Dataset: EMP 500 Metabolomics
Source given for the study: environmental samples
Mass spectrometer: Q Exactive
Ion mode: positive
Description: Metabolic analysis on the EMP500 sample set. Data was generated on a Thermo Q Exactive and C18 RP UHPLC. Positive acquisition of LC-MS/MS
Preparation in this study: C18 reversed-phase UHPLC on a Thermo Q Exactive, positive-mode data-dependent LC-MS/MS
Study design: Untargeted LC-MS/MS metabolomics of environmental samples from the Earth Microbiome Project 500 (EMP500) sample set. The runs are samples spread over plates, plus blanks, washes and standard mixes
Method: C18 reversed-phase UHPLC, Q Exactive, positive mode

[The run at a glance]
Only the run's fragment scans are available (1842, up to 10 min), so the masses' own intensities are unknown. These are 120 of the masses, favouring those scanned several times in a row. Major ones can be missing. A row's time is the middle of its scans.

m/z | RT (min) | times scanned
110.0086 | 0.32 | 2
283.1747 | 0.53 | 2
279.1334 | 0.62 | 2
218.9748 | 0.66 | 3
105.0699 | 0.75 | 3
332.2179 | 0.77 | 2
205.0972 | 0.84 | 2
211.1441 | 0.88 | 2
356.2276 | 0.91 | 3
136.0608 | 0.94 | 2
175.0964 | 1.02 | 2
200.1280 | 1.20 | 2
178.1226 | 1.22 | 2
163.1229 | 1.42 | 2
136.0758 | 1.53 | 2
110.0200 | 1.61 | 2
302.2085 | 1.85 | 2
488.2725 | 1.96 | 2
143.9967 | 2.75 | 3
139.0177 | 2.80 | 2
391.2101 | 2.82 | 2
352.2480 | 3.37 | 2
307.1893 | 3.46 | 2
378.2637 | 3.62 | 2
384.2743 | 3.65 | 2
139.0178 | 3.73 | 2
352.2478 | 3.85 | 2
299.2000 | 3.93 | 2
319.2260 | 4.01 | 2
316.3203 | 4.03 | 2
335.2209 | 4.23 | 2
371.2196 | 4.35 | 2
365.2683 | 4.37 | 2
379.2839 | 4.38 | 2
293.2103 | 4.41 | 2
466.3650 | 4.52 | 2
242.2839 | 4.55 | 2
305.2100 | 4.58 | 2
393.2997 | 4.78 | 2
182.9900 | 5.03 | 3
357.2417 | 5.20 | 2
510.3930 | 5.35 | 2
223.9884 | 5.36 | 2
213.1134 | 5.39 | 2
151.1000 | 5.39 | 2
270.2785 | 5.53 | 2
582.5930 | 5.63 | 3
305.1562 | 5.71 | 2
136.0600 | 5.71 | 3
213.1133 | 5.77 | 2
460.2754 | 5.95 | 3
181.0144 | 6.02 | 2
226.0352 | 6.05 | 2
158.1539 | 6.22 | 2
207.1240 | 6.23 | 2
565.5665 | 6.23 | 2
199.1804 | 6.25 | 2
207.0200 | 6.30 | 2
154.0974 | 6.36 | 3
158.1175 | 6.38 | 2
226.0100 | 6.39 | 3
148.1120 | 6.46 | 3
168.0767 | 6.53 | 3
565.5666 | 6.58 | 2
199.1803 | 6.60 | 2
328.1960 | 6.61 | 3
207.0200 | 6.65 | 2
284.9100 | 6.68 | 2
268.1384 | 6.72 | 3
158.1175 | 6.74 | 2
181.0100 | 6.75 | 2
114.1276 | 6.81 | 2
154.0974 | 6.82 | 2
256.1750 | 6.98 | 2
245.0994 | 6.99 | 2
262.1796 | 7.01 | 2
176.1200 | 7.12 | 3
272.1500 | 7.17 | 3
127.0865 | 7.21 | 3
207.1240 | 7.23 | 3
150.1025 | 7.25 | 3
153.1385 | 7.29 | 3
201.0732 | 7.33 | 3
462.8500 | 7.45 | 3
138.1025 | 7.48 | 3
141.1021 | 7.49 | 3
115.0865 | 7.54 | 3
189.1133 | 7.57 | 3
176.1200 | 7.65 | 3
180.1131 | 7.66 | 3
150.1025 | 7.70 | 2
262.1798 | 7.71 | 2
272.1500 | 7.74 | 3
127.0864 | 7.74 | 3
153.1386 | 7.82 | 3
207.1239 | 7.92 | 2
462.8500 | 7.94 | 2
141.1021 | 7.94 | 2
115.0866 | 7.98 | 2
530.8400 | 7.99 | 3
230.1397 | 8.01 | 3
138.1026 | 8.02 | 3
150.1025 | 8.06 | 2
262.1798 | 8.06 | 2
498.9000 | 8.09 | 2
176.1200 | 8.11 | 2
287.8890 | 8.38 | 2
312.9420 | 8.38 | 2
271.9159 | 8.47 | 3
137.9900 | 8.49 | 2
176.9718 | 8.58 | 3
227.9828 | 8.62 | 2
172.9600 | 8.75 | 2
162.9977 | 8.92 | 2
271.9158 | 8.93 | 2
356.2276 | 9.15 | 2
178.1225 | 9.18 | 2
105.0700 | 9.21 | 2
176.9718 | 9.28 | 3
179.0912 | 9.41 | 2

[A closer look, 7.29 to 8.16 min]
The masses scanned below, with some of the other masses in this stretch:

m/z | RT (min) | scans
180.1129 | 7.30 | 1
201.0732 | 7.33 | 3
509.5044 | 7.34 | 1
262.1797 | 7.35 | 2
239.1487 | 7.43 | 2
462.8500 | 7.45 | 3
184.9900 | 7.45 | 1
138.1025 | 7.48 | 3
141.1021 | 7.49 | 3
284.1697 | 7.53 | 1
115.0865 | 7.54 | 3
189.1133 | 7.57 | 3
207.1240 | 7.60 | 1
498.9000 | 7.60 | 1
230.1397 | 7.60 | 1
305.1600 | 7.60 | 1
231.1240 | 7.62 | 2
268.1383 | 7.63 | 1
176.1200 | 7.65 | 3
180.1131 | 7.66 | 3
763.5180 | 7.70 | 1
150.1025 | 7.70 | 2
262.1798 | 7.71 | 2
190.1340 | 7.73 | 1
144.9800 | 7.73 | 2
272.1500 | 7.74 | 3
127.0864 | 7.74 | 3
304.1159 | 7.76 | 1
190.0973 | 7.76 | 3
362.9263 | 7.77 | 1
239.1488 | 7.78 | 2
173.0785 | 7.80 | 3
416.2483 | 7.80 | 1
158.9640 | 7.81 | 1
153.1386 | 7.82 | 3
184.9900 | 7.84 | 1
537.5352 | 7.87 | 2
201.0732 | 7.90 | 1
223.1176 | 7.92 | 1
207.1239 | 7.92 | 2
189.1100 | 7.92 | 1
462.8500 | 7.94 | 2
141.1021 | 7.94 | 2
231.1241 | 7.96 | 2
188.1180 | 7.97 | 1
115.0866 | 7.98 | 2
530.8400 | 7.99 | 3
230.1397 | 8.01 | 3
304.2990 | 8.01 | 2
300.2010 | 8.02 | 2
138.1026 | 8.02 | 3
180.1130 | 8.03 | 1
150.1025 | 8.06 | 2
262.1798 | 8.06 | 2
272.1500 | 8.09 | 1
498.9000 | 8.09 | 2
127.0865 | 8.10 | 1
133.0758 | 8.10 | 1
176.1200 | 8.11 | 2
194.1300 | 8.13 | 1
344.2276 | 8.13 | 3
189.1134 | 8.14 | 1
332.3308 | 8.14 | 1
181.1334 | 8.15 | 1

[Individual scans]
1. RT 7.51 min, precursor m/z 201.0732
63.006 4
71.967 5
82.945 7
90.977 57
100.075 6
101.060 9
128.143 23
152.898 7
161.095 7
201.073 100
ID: Ion formula probably C7H14NaO5+. This scan alone may not settle the call.

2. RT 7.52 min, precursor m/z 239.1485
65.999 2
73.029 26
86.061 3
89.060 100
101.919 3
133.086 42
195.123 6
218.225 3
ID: [M+H]+ of C10H22O6, probably pentaethylene glycol, OCCOCCOCCOCCOCCO.
Chance of each structure for C10H22O6 [M+H]+: pentaethylene glycol, OCCOCCOCCOCCOCCO, p=87% | not listed, p=13%
Fragment ions: 195.123: C8H19O5+ (loss of C2H4O) | 133.086: C6H13O3+ (*CCOCCOCCO) | 89.060: C4H9O2+ (*CCOCCO) | 73.029: C3H5O2+

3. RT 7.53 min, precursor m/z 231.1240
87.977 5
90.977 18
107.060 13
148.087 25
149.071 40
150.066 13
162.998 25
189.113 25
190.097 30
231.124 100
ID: The ion is C12H15N4O+. This scan alone may not settle the call.
Fragment ions: 231.124: C12H15N4O+ (precursor) | 190.097: C10H12N3O+ (loss of C2H3N) | 189.113: C10H13N4+ (loss of C2H2O) | 150.066: C7H8N3O+ (loss of C5H7N) | 149.071: C8H9N2O+ (loss of C4H6N2) | 148.087: C8H10N3+ (loss of C4H5NO) | 107.060: C6H7N2+

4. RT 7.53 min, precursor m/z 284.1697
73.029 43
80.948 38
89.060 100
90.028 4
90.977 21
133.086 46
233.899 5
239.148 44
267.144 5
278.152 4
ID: Ion C11H26NO7+, likely [M+NH4]+ of C11H22O7; structure open. Class: Carboxylic acids and derivatives.
Chance of each structure for C11H22O7 [M+NH4]+: O=COCCOCCOCCOCCOCCO (in silico), p=18% | not listed, p=82%
Fragment ions: 267.144: C11H23O7+ (loss of NH3) | 239.148: C10H23O6+ (loss of CH3NO) | 133.086: C6H13O3+ | 89.060: C4H9O2+ | 73.029: C3H5O2+

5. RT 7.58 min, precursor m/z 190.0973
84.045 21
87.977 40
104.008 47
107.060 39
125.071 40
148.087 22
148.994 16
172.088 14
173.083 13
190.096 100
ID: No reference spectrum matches. Formula: undetermined. Losses from the precursor: H2O to 172.088, C2H2O to 148.087. Low-mass fragments fit 107.060 C6H7N2+, 84.045 C4H6NO+. Often a marker: 84.045 (glutamate or glutamine fragment); isomers are possible.

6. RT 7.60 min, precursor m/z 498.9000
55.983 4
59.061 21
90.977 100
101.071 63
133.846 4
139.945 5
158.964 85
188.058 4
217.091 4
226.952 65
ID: Reads as salt cluster ion.

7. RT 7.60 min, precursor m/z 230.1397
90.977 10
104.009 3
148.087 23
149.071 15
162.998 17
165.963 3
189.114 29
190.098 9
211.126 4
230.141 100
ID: Ion formula probably C12H16N5+.

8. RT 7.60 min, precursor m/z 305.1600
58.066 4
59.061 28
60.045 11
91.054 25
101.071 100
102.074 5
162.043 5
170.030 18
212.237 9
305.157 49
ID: Ion formula probably C14H25O7+. May be an in-source fragment. Much of the strong signal is not assigned to this ion.

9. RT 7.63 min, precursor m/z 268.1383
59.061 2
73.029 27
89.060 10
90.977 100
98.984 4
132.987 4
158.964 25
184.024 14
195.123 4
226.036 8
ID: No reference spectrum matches. Formula: undetermined. Low-mass fragments fit 89.060 C4H9O2+, 73.029 C3H5O2+.

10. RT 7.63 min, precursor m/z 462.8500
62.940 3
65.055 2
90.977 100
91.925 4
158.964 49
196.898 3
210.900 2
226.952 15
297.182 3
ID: Probably not a sample metabolite as such: salt cluster ion, C4H8O10Cl2Na6K+.

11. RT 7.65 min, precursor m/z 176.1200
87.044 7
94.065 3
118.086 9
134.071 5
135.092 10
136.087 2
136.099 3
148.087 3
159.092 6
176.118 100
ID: Ion formula probably C10H14N3+.
Fragment ions: 176.118: C10H14N3+ (precursor) | 159.092: C10H11N2+ (loss of NH3) | 148.087: C8H10N3+ (loss of C2H4) | 136.099: C8H12N2+• | 136.087: C7H10N3+ (loss of C3H4) | 135.092: C8H11N2+ (loss of C2H3N) | 134.071: C7H8N3+ (loss of C3H6) | 94.065: C6H8N+ (loss of C4H6N2)

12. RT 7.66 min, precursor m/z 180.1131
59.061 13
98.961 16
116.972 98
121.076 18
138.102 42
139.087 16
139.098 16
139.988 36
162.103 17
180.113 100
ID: Ion C9H14N3O+, likely [M+H]+ of C9H13N3O; structure open.

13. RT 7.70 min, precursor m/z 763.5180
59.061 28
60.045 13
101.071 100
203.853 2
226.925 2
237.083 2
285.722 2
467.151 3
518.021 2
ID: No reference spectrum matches. Formula: undetermined. Low-mass fragments fit 101.071 C4H9N2O+, 60.045 C2H6NO+, 59.061 C2H7N2+.

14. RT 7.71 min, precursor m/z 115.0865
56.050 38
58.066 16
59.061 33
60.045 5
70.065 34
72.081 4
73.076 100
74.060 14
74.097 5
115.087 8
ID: Ion C5H11N2O+, likely [M+H]+ of C5H10N2O; structure open.
Chance of each structure for C5H10N2O [M+H]+: N-(1-aminopropylidene)acetamide, CCC(N)=NC(C)=O, p=10% | N-ethanimidoyl-N-methylacetamide, CC(=N)N(C)C(C)=O, p=5% | not listed, p=85%
Fragment ions: 115.087: C5H11N2O+ (precursor) | 74.060: C3H8NO+ (loss of C2H3N) | 73.076: C3H9N2+ (loss of C2H2O) | 70.065: C4H8N+ (loss of CH3NO) | 60.045: C2H6NO+ (loss of C3H5N) | 59.061: C2H7N2+ (loss of C3H4O) | 58.066: C3H8N+ (loss of C2H3NO) | 56.050: C3H6N+ (loss of C2H5NO)

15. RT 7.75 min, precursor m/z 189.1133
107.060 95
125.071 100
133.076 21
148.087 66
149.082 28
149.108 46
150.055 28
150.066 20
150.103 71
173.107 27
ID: The ion is C10H13N4+. This scan alone may not settle the call.
Fragment ions: 150.103: C8H12N3+ (loss of C2HN) | 149.108: C9H13N2+ (loss of CN2) | 149.082: C7H9N4+ (loss of C3H4) | 148.087: C8H10N3+ (loss of C2H3N) | 133.076: C8H9N2+ (loss of C2H4N2) | 107.060: C6H7N2+ (loss of C4H6N2)

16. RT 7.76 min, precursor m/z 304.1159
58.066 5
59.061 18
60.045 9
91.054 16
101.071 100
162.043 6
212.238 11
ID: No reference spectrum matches. Formula: undetermined. Low-mass fragments fit 101.071 C4H9N2O+, 91.054 C7H7+, 60.045 C2H6NO+, 59.061 C2H7N2+, 58.066 C3H8N+. Often a marker: 91.054 (benzyl or tropylium); isomers are possible.

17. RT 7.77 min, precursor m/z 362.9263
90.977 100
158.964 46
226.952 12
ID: Reads as salt cluster ion.

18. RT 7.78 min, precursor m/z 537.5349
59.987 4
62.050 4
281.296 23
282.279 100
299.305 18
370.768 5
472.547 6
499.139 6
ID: [M+H]+ of C34H68N2O2; probably N-[2-(hexadecanoylamino)ethyl]hexadecanamide, CCCCCCCCCCCCCCCC(=O)NCCNC(=O)CCCCCCCCCCCCCCC or a near isomer.
Fragment ions: 299.305: C18H39N2O+ | 282.279: C18H36NO+ | 281.296: C18H37N2+

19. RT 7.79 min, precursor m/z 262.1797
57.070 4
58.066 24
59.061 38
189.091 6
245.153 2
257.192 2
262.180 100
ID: The ion is C16H24NO2+. This scan alone may not settle the call.

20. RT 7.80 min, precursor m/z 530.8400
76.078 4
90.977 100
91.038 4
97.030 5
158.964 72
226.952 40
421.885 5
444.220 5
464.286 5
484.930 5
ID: Probably not a sample metabolite as such: salt cluster ion, C5H9O12Cl2Na7K+.

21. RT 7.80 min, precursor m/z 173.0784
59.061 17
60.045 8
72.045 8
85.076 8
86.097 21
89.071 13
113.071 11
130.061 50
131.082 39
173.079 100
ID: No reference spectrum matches. Formula: undetermined. Low-mass fragments fit 131.082 C5H11N2O2+, 113.071 C5H9N2O+.

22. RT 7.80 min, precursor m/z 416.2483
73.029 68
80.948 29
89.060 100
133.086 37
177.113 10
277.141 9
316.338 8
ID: Ion C17H38NO10+, likely [M+NH4]+ of C17H34O10; structure open.
Chance of each structure for C17H34O10 [M+NH4]+: O=COCCOCCOCCOCCOCCOCCOCCOCCO (in silico), p=21% | not listed, p=79%
Fragment ions: 177.113: C8H17O4+ | 133.086: C6H13O3+ | 89.060: C4H9O2+ | 73.029: C3H5O2+

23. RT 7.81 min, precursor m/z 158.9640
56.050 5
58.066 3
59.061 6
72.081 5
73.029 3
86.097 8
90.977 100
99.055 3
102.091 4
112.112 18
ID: Reads as salt cluster ion. This scan alone may not settle the call.

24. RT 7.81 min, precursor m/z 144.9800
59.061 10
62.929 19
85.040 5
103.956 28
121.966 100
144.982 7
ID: Reads as inorganic or metal-containing ion. This scan alone may not settle the call.

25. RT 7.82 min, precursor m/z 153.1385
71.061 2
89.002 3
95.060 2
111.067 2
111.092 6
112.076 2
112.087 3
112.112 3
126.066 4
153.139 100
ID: Ion formula probably C9H17N2+.

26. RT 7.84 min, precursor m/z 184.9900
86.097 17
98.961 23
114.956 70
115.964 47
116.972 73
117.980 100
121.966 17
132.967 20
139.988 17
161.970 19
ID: Reads as inorganic or metal-containing ion.

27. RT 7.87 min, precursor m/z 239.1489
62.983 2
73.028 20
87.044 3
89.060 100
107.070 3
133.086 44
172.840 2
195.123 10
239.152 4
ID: [M+H]+ of C10H22O6, probably pentaethylene glycol, OCCOCCOCCOCCOCCO. Class: Organooxygen compounds.
Chance of each structure for C10H22O6 [M+H]+: pentaethylene glycol, OCCOCCOCCOCCOCCO, p=88% | not listed, p=12%
Fragment ions: 239.152: C10H23O6+ (precursor) | 195.123: C8H19O5+ (loss of C2H4O) | 133.086: C6H13O3+ (*CCOCCOCCO) | 89.060: C4H9O2+ (*CCOCCO) | 73.028: C3H5O2+

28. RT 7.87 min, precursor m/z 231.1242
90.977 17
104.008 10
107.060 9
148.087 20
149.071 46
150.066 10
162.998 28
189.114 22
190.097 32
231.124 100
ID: The ion is C12H15N4O+. This scan alone may not settle the call.
Fragment ions: 231.124: C12H15N4O+ (precursor) | 190.097: C10H12N3O+ (loss of C2H3N) | 189.114: C10H13N4+ (loss of C2H2O) | 150.066: C7H8N3O+ (loss of C5H7N) | 149.071: C8H9N2O+ (loss of C4H6N2) | 148.087: C8H10N3+ (loss of C4H5NO) | 107.060: C6H7N2+

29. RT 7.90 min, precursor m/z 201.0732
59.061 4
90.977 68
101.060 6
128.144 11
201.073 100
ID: Ion formula probably C7H14NaO5+. This scan alone may not settle the call.

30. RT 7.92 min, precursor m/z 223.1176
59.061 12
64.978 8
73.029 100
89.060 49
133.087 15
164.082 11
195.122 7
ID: [M+H]+ of C9H18O6; best candidate, uncertain: 2-[2-[2-(2-hydroxyethoxy)ethoxy]ethoxy]ethyl formate, O=COCCOCCOCCOCCO.
Chance of each structure for C9H18O6 [M+H]+: 2-[2-[2-(2-hydroxyethoxy)ethoxy]ethoxy]ethyl formate, O=COCCOCCOCCOCCO, p=54% | not listed, p=46%
Fragment ions: 133.087: C6H13O3+ (loss of C3H6O3) | 89.060: C4H9O2+ | 73.029: C3H5O2+

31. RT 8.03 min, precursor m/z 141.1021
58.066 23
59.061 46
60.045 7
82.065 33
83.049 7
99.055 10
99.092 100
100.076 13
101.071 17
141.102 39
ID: The ion is C7H13N2O+.
Fragment ions: 141.102: C7H13N2O+ (precursor) | 101.071: C4H9N2O+ (loss of C3H4) | 100.076: C5H10NO+ (loss of C2H3N) | 99.092: C5H11N2+ (loss of C2H2O) | 99.055: C4H7N2O+ (loss of C3H6) | 83.049: C5H7O+ (loss of C2H6N2) | 82.065: C5H8N+ (loss of C2H5NO) | 60.045: C2H6NO+ (loss of C5H7N) | 59.061: C2H7N2+ (loss of C5H6O) | 58.066: C3H8N+ (loss of C4H5NO)

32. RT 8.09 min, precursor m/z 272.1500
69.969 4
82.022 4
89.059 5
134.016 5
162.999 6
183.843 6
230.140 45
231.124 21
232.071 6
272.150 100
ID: The ion is C14H18N5O+. Another ion of the same compound would help confirm this.
Fragment ions: 272.150: C14H18N5O+ (precursor) | 231.124: C12H15N4O+ (loss of C2H3N) | 230.140: C12H16N5+ (loss of C2H2O)

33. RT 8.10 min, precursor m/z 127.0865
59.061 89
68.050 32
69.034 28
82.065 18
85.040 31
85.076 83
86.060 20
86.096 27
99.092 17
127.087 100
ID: Ion C6H11N2O+, likely [M+H]+ of C6H10N2O; structure open.
Chance of each structure for C6H10N2O [M+H]+: 2,4-dimethyl-4,5-dihydro-1H-pyrimidin-6-one, CC1=NC(C)CC(=O)N1, p=45% | 2-methyl-1,4,5,6-tetrahydro-1,3-diazepin-7-one, CC1=NCCCC(=O)N1, p=6% | not listed, p=49%
Fragment ions: 127.087: C6H11N2O+ (precursor) | 99.092: C5H11N2+ (loss of CO) | 86.060: C4H8NO+ (loss of C2H3N) | 85.076: C4H9N2+ (loss of C2H2O) | 85.040: C3H5N2O+ (loss of C3H6) | 82.065: C5H8N+ (loss of CH3NO) | 69.034: C4H5O+ (loss of C2H6N2) | 68.050: C4H6N+ (loss of C2H5NO) | 59.061: C2H7N2+ (loss of C4H4O)

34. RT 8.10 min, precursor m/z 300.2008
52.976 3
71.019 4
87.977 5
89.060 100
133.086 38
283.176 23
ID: [M+NH4]+ of C12H26O7: Hexaethylene glycol, OCCOCCOCCOCCOCCOCCO.
Chance of each structure for C12H26O7 [M+NH4]+: Hexaethylene glycol, OCCOCCOCCOCCOCCOCCO, p=92% | not listed, p=8%
Fragment ions: 283.176: C12H27O7+ (loss of NH3) | 133.086: C6H13O3+ (*CCOCCOCCO) | 89.060: C4H9O2+ (*CCOCCO)

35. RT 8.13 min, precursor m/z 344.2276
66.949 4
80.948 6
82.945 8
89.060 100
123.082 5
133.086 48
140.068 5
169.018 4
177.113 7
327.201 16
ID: [M+NH4]+ of C14H30O8: heptaethylene glycol, OCCOCCOCCOCCOCCOCCOCCO. Class: Organooxygen compounds.
Chance of each structure for C14H30O8 [M+NH4]+: heptaethylene glycol, OCCOCCOCCOCCOCCOCCOCCO, p=93% | not listed, p=7%
Fragment ions: 327.201: C14H31O8+ (loss of NH3) | 177.113: C8H17O4+ (*CCOCCOCCOCCO) | 133.086: C6H13O3+ (*CCOCCOCCO) | 89.060: C4H9O2+ (*CCOCCO)

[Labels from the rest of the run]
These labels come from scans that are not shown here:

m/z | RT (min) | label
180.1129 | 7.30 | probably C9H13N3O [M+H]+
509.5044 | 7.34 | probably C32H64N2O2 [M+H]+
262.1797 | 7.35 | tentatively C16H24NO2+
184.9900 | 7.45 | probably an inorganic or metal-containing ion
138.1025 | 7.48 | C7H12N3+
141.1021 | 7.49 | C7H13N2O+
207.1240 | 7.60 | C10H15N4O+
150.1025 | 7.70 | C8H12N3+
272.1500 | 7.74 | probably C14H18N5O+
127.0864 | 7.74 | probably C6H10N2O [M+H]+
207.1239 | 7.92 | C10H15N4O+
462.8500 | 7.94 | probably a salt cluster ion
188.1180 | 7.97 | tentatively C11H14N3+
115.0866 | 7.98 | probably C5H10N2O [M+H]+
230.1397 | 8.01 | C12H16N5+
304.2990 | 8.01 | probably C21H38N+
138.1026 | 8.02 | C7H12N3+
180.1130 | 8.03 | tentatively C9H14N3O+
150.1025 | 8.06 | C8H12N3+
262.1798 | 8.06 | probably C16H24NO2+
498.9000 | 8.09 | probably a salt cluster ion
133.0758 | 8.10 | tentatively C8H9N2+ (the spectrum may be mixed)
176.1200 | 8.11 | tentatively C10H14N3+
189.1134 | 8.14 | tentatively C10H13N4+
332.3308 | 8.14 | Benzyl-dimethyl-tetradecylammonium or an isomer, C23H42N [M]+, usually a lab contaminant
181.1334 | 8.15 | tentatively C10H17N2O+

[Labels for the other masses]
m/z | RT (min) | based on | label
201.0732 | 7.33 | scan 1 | tentatively C7H14NaO5+
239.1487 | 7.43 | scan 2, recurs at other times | likely pentaethylene glycol, C10H22O6 [M+H]+, usually a lab contaminant (perhaps background, or a peak's tail)
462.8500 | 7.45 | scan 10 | probably a salt cluster ion
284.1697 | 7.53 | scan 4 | probably C11H22O7 [M+NH4]+
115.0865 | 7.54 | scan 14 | probably C5H10N2O [M+H]+
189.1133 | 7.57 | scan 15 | probably C10H13N4+
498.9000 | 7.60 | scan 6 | probably a salt cluster ion
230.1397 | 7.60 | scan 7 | tentatively C12H16N5+
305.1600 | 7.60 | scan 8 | tentatively C14H25O7+ (the spectrum may be mixed)
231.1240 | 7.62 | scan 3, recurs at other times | probably C12H15N4O+ (perhaps background, or a peak's tail)
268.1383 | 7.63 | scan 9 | unlabelled
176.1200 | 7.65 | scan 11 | tentatively C10H14N3+
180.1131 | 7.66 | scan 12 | probably C9H13N3O [M+H]+
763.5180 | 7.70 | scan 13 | unlabelled
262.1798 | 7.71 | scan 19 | probably C16H24NO2+
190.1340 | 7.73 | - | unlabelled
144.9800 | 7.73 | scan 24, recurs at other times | probably an inorganic or metal-containing ion (perhaps background, or a peak's tail)
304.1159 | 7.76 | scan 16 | unlabelled
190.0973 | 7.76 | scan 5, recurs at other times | unlabelled (perhaps background, or a peak's tail)
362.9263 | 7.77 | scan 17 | probably a salt cluster ion
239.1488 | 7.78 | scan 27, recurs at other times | likely pentaethylene glycol, C10H22O6 [M+H]+, usually a lab contaminant (perhaps background, or a peak's tail)
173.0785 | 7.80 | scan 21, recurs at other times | unlabelled (perhaps background, or a peak's tail)
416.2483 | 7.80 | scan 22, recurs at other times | probably C17H34O10 [M+NH4]+ (perhaps background, or a peak's tail)
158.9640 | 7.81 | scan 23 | probably a salt cluster ion
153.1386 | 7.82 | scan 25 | tentatively C9H17N2+
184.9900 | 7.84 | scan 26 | probably an inorganic or metal-containing ion
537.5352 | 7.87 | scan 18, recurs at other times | likely N-[2-(hexadecanoylamino)ethyl]hexadecanamide or an isomer, C34H68N2O2 [M+H]+, usually a lab contaminant (perhaps background, or a peak's tail)
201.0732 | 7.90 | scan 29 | tentatively C7H14NaO5+
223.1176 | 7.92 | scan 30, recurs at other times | tentatively 2-[2-[2-(2-hydroxyethoxy)ethoxy]ethoxy]ethyl formate, C9H18O6 [M+H]+, usually a lab contaminant (perhaps background, or a peak's tail)
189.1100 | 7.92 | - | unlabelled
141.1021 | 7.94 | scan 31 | C7H13N2O+
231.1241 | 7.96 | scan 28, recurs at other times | probably C12H15N4O+ (perhaps background, or a peak's tail)
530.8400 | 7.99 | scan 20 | probably a salt cluster ion
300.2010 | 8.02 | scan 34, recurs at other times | Hexaethylene glycol, C12H26O7 [M+NH4]+, usually a lab contaminant (perhaps background, or a peak's tail)
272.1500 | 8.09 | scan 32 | probably C14H18N5O+
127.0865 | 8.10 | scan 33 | probably C6H10N2O [M+H]+
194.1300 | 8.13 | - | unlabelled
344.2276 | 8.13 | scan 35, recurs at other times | heptaethylene glycol, C14H30O8 [M+NH4]+, usually a lab contaminant (perhaps background, or a peak's tail)